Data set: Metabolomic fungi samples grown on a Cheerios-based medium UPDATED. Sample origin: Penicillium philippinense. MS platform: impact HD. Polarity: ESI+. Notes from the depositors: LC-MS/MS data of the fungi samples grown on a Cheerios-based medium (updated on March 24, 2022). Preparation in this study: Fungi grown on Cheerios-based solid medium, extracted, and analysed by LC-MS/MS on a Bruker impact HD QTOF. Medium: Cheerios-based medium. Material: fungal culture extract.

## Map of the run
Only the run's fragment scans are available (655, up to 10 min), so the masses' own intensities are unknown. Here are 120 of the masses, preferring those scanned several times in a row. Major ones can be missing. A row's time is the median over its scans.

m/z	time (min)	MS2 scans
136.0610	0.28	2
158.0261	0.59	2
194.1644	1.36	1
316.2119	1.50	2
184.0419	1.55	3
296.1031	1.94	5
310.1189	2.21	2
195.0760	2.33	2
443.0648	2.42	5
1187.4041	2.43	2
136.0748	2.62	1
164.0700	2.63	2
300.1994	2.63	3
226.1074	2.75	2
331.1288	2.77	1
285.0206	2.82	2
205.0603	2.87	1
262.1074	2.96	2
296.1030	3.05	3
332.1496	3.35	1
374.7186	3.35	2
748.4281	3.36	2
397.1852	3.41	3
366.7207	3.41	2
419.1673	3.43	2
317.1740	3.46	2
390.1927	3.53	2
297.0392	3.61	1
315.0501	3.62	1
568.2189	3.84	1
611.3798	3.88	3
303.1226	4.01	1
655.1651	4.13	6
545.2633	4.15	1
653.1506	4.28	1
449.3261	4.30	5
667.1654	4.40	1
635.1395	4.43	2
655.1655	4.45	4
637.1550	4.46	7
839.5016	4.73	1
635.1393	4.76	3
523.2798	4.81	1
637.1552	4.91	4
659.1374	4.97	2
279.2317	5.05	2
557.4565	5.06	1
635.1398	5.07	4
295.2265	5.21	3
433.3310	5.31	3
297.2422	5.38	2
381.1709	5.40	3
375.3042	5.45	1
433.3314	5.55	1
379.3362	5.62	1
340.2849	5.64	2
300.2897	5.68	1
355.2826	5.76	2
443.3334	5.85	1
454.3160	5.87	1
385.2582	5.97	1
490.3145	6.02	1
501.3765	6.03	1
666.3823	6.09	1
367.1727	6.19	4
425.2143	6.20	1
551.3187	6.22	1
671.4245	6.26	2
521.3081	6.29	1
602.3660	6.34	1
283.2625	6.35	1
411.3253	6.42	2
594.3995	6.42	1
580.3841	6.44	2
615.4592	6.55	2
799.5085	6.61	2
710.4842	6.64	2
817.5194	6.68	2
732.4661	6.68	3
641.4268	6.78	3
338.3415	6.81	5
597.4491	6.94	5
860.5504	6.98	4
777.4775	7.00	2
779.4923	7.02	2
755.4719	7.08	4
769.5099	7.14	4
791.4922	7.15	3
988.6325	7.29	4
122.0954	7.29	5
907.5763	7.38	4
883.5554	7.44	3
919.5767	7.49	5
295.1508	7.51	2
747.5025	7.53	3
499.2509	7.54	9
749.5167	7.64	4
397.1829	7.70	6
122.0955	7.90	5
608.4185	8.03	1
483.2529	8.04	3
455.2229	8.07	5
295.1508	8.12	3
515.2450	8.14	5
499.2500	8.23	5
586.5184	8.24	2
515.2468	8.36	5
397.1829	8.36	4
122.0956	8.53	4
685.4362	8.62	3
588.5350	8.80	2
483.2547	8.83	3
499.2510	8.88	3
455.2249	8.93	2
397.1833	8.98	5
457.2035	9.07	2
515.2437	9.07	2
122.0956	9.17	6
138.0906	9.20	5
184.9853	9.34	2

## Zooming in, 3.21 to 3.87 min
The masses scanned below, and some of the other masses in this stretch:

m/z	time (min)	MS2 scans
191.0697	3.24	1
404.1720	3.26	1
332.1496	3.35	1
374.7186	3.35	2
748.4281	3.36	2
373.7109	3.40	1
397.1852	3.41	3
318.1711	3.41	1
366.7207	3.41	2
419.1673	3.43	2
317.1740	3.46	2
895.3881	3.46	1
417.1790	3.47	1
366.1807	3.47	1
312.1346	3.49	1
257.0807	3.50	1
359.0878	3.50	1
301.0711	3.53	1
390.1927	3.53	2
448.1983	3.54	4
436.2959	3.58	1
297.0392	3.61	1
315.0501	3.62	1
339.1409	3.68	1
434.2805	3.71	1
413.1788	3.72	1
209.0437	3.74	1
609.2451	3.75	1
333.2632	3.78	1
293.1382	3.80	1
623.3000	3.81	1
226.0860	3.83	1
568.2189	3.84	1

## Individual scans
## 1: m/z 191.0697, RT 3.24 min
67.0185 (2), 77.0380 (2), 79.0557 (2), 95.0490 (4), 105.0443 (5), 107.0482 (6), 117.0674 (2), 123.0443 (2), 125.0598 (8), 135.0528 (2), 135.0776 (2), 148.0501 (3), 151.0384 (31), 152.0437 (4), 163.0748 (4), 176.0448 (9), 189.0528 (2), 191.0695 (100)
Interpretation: Tentatively Altechromone A, Cc1cc(=O)c2c(C)cc(O)cc2o1 (C11H10O3, [M+H]+). Class: Benzopyrans.
Structure candidates for C11H10O3 [M+H]+, most likely first:
  Altechromone A, Cc1cc(=O)c2c(C)cc(O)cc2o1, p=0.52
  7-Hydroxy-3,5-dimethyl-1H-isochromen-1-one, Cc1cc2c(C)cc(O)cc2c(=O)o1, p=0.07
  6-hydroxy-2,7-dimethylchromen-4-one, Cc1cc(=O)c2cc(O)c(C)cc2o1, p=0.07
  7-hydroxy-2,8-dimethylchromen-4-one, Cc1cc(=O)c2ccc(O)c(C)c2o1, p=0.07
  not listed, p=0.27
Peaks:
  191.0695: C11H11O3+ precursor
  176.0448: C10H8O3+•
  163.0748: C10H11O2+
  151.0384: C8H7O3+
  148.0501: C9H8O2+•
  125.0598: C7H9O2+
  107.0482: C7H7O+
  95.0490: C6H7O+
  77.0380: C6H5+

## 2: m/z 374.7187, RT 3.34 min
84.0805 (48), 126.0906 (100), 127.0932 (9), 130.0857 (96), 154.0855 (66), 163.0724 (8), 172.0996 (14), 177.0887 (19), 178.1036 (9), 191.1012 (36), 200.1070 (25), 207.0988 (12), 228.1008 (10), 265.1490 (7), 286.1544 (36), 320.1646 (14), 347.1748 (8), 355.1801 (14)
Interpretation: Small ions: 154.0855 C8H12NO2+, 130.0857 C6H12NO2+, 84.0805 C5H10N+.

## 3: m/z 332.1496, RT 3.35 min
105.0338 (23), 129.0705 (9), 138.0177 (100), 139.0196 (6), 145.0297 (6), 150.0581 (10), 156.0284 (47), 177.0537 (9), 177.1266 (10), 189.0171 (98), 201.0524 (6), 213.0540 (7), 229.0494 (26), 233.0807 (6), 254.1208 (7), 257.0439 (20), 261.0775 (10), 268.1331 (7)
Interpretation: Ion formula probably C18H22NO5+.
Peaks:
  268.1331: C17H18NO2+
  233.0807: C13H13O4+
  229.0494: C13H9O4+
  213.0540: C13H9O3+
  201.0524: C12H9O3+
  177.1266: C12H17O+
  177.0537: C10H9O3+
  156.0284: C6H6NO4+
  138.0177: C6H4NO3+
  105.0338: C7H5O+

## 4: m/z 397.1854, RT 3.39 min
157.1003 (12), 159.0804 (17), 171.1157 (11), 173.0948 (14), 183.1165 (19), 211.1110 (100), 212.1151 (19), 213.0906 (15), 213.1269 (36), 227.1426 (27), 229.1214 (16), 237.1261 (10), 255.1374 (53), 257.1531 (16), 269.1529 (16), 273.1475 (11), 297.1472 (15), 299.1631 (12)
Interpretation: Ion C20H29O8+, likely [M+H]+ of C20H28O8; structure open.
Peaks:
  299.1631: C19H23O3+
  297.1472: C19H21O3+
  273.1475: C17H21O3+
  269.1529: C18H21O2+
  257.1531: C17H21O2+
  255.1374: C17H19O2+
  237.1261: C17H17O+
  229.1214: C15H17O2+
  227.1426: C16H19O+
  213.1269: C15H17O+
  213.0906: C14H13O2+
  211.1110: C15H15O+
  183.1165: C14H15+
  173.0948: C12H13O+
  171.1157: C13H15+
  159.0804: C11H11O+
  157.1003: C12H13+

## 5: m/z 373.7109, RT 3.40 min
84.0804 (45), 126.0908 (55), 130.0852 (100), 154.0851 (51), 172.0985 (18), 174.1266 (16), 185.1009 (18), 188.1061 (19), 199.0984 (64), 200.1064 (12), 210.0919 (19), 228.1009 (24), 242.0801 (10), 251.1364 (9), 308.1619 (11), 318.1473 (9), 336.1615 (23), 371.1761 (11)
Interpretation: Small ions: 126.0908 C7H12NO+, 84.0804 C5H10N+.

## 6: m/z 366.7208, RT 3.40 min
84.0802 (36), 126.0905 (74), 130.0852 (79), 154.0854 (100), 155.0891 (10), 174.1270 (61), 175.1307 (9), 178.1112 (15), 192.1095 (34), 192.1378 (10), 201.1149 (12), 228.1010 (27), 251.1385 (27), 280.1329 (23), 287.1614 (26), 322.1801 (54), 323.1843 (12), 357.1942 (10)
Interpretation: Small ions: 154.0854 C8H12NO2+, 84.0802 C5H10N+.

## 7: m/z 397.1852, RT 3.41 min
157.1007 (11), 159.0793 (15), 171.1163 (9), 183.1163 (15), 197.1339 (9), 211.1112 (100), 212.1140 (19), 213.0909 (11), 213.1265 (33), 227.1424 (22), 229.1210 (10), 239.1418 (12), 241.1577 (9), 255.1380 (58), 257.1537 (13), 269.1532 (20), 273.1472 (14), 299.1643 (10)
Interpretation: Ion C20H29O8+, likely [M+H]+ of C20H28O8; structure open.
Peaks:
  273.1472: C17H21O3+
  269.1532: C18H21O2+
  241.1577: C17H21O+
  239.1418: C17H19O+
  229.1210: C15H17O2+
  227.1424: C16H19O+
  213.1265: C15H17O+
  213.0909: C14H13O2+
  211.1112: C15H15O+
  183.1163: C14H15+
  171.1163: C13H15+
  159.0793: C11H11O+
  157.1007: C12H13+

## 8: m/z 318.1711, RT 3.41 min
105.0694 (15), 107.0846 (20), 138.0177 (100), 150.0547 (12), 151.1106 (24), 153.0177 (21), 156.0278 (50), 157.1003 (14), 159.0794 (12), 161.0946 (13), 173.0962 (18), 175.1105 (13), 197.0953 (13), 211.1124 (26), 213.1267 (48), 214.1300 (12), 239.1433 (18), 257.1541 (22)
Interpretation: Ion formula probably C18H24NO4+. A better scan would help confirm this.
Peaks:
  213.1267: C15H17O+
  197.0953: C14H13O+
  175.1105: C12H15O+
  161.0946: C11H13O+
  159.0794: C11H11O+
  157.1003: C12H13+
  156.0278: C6H6NO4+
  153.0177: C7H5O4+
  151.1106: C10H15O+
  150.0547: C8H8NO2+
  138.0177: C6H4NO3+
  107.0846: C8H11+
  105.0694: C8H9+

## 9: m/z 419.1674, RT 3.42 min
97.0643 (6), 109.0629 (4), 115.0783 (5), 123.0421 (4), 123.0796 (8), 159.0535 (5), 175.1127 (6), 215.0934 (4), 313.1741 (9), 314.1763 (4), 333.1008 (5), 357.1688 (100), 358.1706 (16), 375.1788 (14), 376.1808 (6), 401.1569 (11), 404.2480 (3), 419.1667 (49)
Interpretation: Elutes with scan 4, and the two masses fit one molecule, C20H28O8, as [M+H]+ there and [M+Na]+ here. That would make the ion C20H28NaO8+.

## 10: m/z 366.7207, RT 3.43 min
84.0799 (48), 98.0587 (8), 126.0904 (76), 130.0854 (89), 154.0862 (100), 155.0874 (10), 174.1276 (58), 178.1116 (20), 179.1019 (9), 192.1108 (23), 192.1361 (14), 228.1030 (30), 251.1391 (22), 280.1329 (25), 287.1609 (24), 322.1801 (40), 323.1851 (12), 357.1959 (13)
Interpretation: Small ions: 154.0862 C8H12NO2+, 84.0799 C5H10N+.

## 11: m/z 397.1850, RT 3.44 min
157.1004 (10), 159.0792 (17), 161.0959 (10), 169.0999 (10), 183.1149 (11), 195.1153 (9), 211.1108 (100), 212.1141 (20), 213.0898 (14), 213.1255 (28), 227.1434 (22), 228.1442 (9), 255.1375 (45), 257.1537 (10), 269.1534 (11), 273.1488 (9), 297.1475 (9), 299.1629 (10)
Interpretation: Ion C20H29O8+, likely [M+H]+ of C20H28O8; structure open.
Peaks:
  299.1629: C19H23O3+
  297.1475: C19H21O3+
  269.1534: C18H21O2+
  255.1375: C17H19O2+
  213.1255: C15H17O+
  213.0898: C14H13O2+
  211.1108: C15H15O+
  195.1153: C15H15+
  183.1149: C14H15+
  169.0999: C13H13+
  161.0959: C11H13O+
  159.0792: C11H11O+
  157.1004: C12H13+

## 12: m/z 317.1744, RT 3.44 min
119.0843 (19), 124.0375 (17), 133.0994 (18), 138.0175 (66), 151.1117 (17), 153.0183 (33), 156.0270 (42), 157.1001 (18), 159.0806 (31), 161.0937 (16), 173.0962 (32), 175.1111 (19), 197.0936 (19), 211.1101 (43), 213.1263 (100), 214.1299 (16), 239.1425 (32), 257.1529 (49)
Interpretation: Ion formula probably C19H25O4+. Another ion of the same compound would help confirm this.
Peaks:
  257.1529: C17H21O2+
  239.1425: C17H19O+
  213.1263: C15H17O+
  211.1101: C15H15O+
  175.1111: C12H15O+
  157.1001: C12H13+
  153.0183: C7H5O4+
  151.1117: C10H15O+
  133.0994: C10H13+
  119.0843: C9H11+

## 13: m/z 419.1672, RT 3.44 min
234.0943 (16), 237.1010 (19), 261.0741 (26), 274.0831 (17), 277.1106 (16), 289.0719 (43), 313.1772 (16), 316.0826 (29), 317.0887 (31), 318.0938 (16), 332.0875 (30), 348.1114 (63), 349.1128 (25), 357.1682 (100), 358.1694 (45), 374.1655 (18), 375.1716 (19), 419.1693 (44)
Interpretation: Appears at about the same time as scan 4, and together they fit one molecule, C20H28O8, as [M+H]+ there and [M+Na]+ here. The ion is then C20H28NaO8+.

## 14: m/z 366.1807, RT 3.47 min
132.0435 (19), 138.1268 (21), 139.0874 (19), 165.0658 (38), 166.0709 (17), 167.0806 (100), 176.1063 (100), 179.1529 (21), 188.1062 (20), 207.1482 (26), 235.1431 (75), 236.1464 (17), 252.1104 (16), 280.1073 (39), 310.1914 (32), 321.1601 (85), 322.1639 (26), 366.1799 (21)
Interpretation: Likely Brevianamide A, CC1(C)C2CC34CCCN3C(=O)C2(CC12Nc1ccccc1C2=O)N=C4O or a close isomer (C21H23N3O3, [M+H]+). Class: Indoles and derivatives.
Structure candidates for C21H23N3O3 [M+H]+, most likely first:
  Brevianamide A, CC1(C)C2CC34CCCN3C(=O)C2(CC12Nc1ccccc1C2=O)N=C4O, p=0.46
  Brevianamide C, CC(C)C1CC23CCCN2C(=O)C1(C=C1Nc2ccccc2C1=O)NC3=O, p=0.12
  Brevianamide Y, CC1(C)C2CC34CCCN3C(=O)C2(CC12C(=O)Nc1ccccc12)NC4=O, p=0.08
  Brevianamide D, CC(C)C1CC2(C=C3Nc4ccccc4C3=O)NC(=O)C13CCCN3C2=O, p=0.07
  not listed, p=0.27
Peaks:
  366.1799: C21H24N3O3+ precursor
  280.1073: C16H14N3O2+
  252.1104: C15H14N3O+
  235.1431: C13H19N2O2+
  207.1482: C12H19N2O+
  188.1062: C12H14NO+
  179.1529: C11H19N2+
  176.1063: C11H14NO+
  167.0806: C8H11N2O2+
  165.0658: C8H9N2O2+
  138.1268: C9H16N+
  132.0435: C8H6NO+

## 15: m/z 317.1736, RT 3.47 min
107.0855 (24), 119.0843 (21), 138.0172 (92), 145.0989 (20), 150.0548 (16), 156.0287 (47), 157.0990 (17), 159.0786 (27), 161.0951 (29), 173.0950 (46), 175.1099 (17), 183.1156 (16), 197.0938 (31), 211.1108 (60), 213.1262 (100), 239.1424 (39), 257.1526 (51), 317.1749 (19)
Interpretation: The ion is C19H25O4+.
Peaks:
  317.1749: C19H25O4+ precursor
  257.1526: C17H21O2+
  239.1424: C17H19O+
  213.1262: C15H17O+
  211.1108: C15H15O+
  183.1156: C14H15+
  175.1099: C12H15O+
  173.0950: C12H13O+
  161.0951: C11H13O+
  159.0786: C11H11O+
  119.0843: C9H11+
  107.0855: C8H11+

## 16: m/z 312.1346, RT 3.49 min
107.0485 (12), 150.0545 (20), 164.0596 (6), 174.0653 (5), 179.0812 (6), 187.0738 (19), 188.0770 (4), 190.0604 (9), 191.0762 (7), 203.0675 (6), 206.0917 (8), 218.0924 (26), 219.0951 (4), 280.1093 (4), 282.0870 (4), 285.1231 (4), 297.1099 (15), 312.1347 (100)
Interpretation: Tentative formulas, best first: C17H18N3O3+ 0.82. Top candidate: [M+H]+ of C17H17N3O3. Under C17H18N3O3+: fragment formulas: 285.1231 C16H17N2O3+, 282.0870 C15H12N3O3+, 206.0917 C10H12N3O2+, 190.0604 C9H8N3O2+, 187.0738 C12H11O2+, 179.0812 C9H11N2O2+, 174.0653 C9H8N3O+, 150.0545 C8H8NO2+, 107.0485 C7H7O+. Losses from the precursor: HCN to 285.1231.

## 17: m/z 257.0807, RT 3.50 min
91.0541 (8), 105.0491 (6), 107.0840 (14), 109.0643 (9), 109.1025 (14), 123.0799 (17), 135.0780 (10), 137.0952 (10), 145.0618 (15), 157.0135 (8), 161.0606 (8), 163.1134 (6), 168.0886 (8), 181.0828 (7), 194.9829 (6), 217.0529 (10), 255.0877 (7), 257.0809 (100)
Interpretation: Ion formula probably C15H13O4+. Another ion of the same compound would help confirm this.

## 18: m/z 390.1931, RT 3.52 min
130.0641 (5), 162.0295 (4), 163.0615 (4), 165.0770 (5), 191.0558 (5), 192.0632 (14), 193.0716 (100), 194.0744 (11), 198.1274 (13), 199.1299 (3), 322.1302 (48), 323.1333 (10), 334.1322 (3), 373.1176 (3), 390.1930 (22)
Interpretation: C22H23N5O2, seen as [M+H]+. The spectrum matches Roquefortine C, C=CC(C)(C)C12CC3C(O)=NC(=Cc4cnc[nH]4)C(=O)N3C1Nc1ccccc12 (MSI level 2). Stereochemistry is not determined. (Organoheterocyclic compounds / Indoles and derivatives).
Peaks:
  390.1930: C22H24N5O2+ precursor
  198.1274: C14H16N+
  193.0716: C8H9N4O2+
  192.0632: C8H8N4O2+•
  191.0558: C8H7N4O2+
  165.0770: C7H9N4O+
  162.0295: C7H4N3O2+
  130.0641: C9H8N+

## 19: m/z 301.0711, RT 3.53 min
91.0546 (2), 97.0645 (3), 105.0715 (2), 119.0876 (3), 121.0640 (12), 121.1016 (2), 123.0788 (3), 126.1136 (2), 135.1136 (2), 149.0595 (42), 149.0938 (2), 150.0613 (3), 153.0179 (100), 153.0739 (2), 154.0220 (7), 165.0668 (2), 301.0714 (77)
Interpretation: Not annotated.

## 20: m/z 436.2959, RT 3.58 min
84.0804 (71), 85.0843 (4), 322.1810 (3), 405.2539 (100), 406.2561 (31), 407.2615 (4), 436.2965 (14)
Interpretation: Ion C27H38N3O2+, likely [M+H]+ of C27H37N3O2; structure open.

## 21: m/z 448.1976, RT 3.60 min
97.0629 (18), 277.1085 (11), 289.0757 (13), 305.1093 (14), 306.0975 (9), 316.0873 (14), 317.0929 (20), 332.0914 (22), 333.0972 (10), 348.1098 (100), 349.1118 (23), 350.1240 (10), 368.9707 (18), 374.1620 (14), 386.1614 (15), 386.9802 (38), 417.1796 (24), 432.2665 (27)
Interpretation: Not annotated.

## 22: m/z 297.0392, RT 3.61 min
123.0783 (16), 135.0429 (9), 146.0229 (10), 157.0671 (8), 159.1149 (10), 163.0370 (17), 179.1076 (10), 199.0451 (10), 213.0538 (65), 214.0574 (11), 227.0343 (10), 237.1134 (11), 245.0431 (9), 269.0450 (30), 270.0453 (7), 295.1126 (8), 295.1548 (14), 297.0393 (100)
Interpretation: Ion formula probably C16H9O6+.

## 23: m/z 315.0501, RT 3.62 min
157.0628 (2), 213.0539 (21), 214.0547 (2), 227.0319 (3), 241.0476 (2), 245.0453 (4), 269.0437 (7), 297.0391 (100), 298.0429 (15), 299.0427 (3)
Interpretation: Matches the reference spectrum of Endocrocin. Formula C16H10O7, ion [M+H]+, structure Cc1cc2c(c(O)c1C(=O)O)C(=O)c1c(O)cc(O)cc1C2=O. No standard was run, so an isomer is possible. Compound class: Anthracenes.
Peaks:
  297.0391: C16H9O6+
  269.0437: C15H9O5+
  241.0476: C14H9O4+
  227.0319: C13H7O4+
  213.0539: C13H9O3+

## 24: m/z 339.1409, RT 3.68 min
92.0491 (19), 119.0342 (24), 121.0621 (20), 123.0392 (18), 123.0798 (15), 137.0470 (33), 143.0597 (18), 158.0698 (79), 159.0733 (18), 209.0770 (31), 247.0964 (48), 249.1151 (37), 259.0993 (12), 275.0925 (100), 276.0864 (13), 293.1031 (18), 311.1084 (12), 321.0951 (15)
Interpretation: Losses from the precursor: C2H4 to 311.1084. Small ions: 158.0698 C9H8N3+, 143.0597 C9H7N2+, 123.0798 C8H11O+, 92.0491 C6H6N+.

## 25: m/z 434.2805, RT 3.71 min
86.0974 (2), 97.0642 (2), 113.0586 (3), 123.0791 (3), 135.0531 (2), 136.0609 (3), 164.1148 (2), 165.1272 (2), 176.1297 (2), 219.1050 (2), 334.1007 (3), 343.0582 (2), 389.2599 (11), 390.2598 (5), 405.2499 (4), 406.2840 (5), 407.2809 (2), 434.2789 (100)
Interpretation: Losses from the precursor: CO to 406.2840. Small ions: 165.1272 C11H17O+.

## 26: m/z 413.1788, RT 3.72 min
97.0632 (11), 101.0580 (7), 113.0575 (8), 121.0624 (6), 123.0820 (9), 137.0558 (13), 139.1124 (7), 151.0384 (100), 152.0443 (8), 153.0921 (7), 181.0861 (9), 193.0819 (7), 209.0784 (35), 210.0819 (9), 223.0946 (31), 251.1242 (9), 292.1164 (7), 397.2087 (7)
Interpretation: Ion formula probably C20H29O9+. A better scan would help confirm this.
Peaks:
  223.0946: C12H15O4+
  151.0384: C8H7O3+
  97.0632: C6H9O+

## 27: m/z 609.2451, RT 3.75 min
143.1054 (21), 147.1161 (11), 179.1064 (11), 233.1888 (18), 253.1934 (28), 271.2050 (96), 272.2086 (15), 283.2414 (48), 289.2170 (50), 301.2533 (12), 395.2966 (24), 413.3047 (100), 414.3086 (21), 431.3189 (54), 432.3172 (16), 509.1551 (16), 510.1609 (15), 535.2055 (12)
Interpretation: Small ions: 147.1161 C11H15+.

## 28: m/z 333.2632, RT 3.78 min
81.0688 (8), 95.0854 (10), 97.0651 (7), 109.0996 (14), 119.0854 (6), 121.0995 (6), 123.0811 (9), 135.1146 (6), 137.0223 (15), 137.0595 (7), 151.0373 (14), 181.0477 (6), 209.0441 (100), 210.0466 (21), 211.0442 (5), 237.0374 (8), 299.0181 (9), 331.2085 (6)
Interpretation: Small ions: 119.0854 C9H11+, 95.0854 C7H11+, 81.0688 C6H9+.

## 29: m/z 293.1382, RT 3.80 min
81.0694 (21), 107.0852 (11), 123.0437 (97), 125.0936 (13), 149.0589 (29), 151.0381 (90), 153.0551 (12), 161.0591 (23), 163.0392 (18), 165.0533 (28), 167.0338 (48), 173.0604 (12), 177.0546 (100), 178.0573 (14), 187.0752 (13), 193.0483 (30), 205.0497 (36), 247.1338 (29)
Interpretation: The ion is C16H21O5+. Class: Macrolides and analogues.
Peaks:
  193.0483: C10H9O4+
  187.0752: C12H11O2+
  167.0338: C8H7O4+
  165.0533: C9H9O3+
  161.0591: C10H9O2+
  151.0381: C8H7O3+
  149.0589: C9H9O2+
  107.0852: C8H11+
  81.0694: C6H9+

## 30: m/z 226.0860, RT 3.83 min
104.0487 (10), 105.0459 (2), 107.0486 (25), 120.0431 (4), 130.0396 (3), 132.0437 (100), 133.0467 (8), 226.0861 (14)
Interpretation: Ion C14H12NO2+, likely [M+H]+ of C14H11NO2; structure open.
Peaks:
  226.0861: C14H12NO2+ precursor
  132.0437: C8H6NO+
  120.0431: C7H6NO+
  107.0486: C7H7O+
  104.0487: C7H6N+

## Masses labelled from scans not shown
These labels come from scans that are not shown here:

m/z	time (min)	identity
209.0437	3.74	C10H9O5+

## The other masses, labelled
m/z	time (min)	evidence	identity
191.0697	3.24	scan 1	tentatively Altechromone A, C11H10O3 [M+H]+
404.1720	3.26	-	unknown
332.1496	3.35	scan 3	tentatively C18H22NO5+
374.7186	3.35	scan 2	unknown
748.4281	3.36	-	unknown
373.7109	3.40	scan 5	unknown
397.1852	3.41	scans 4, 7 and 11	probably C20H28O8 [M+H]+
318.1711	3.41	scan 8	tentatively C18H24NO4+
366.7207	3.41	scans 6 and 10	unknown
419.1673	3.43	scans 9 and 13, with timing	probably [M+Na]+ of the molecule that gives 397.1852 (C20H28O8)
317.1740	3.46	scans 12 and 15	tentatively C19H25O4+
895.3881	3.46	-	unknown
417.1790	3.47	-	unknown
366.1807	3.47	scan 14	likely Brevianamide A or an isomer, C21H23N3O3 [M+H]+
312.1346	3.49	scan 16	unknown
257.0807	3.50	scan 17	tentatively C15H13O4+
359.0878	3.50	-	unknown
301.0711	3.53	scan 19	unknown
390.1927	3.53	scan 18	putatively Roquefortine C, C22H23N5O2 [M+H]+
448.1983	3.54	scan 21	unknown
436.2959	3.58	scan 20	probably C27H37N3O2 [M+H]+
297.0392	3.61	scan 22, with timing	probably [M+H-H2O]+ of the molecule that gives 315.0501 (putatively Endocrocin)
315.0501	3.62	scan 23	putatively Endocrocin, C16H10O7 [M+H]+
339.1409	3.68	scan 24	unknown
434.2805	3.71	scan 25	unknown
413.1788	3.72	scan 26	tentatively C20H29O9+
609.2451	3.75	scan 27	unknown
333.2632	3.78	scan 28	unknown
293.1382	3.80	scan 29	C16H21O5+
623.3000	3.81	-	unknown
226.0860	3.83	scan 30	probably C14H11NO2 [M+H]+
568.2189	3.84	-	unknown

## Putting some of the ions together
- At 3.41 min, 2 masses probably come from one molecule, C20H28O8: 397.1852 [M+H]+ and 419.1673 [M+Na]+.
- At 3.62 min, 2 masses probably come from one molecule, putatively Endocrocin (C16H10O7): 315.0501 [M+H]+ and 297.0392 [M+H-H2O]+.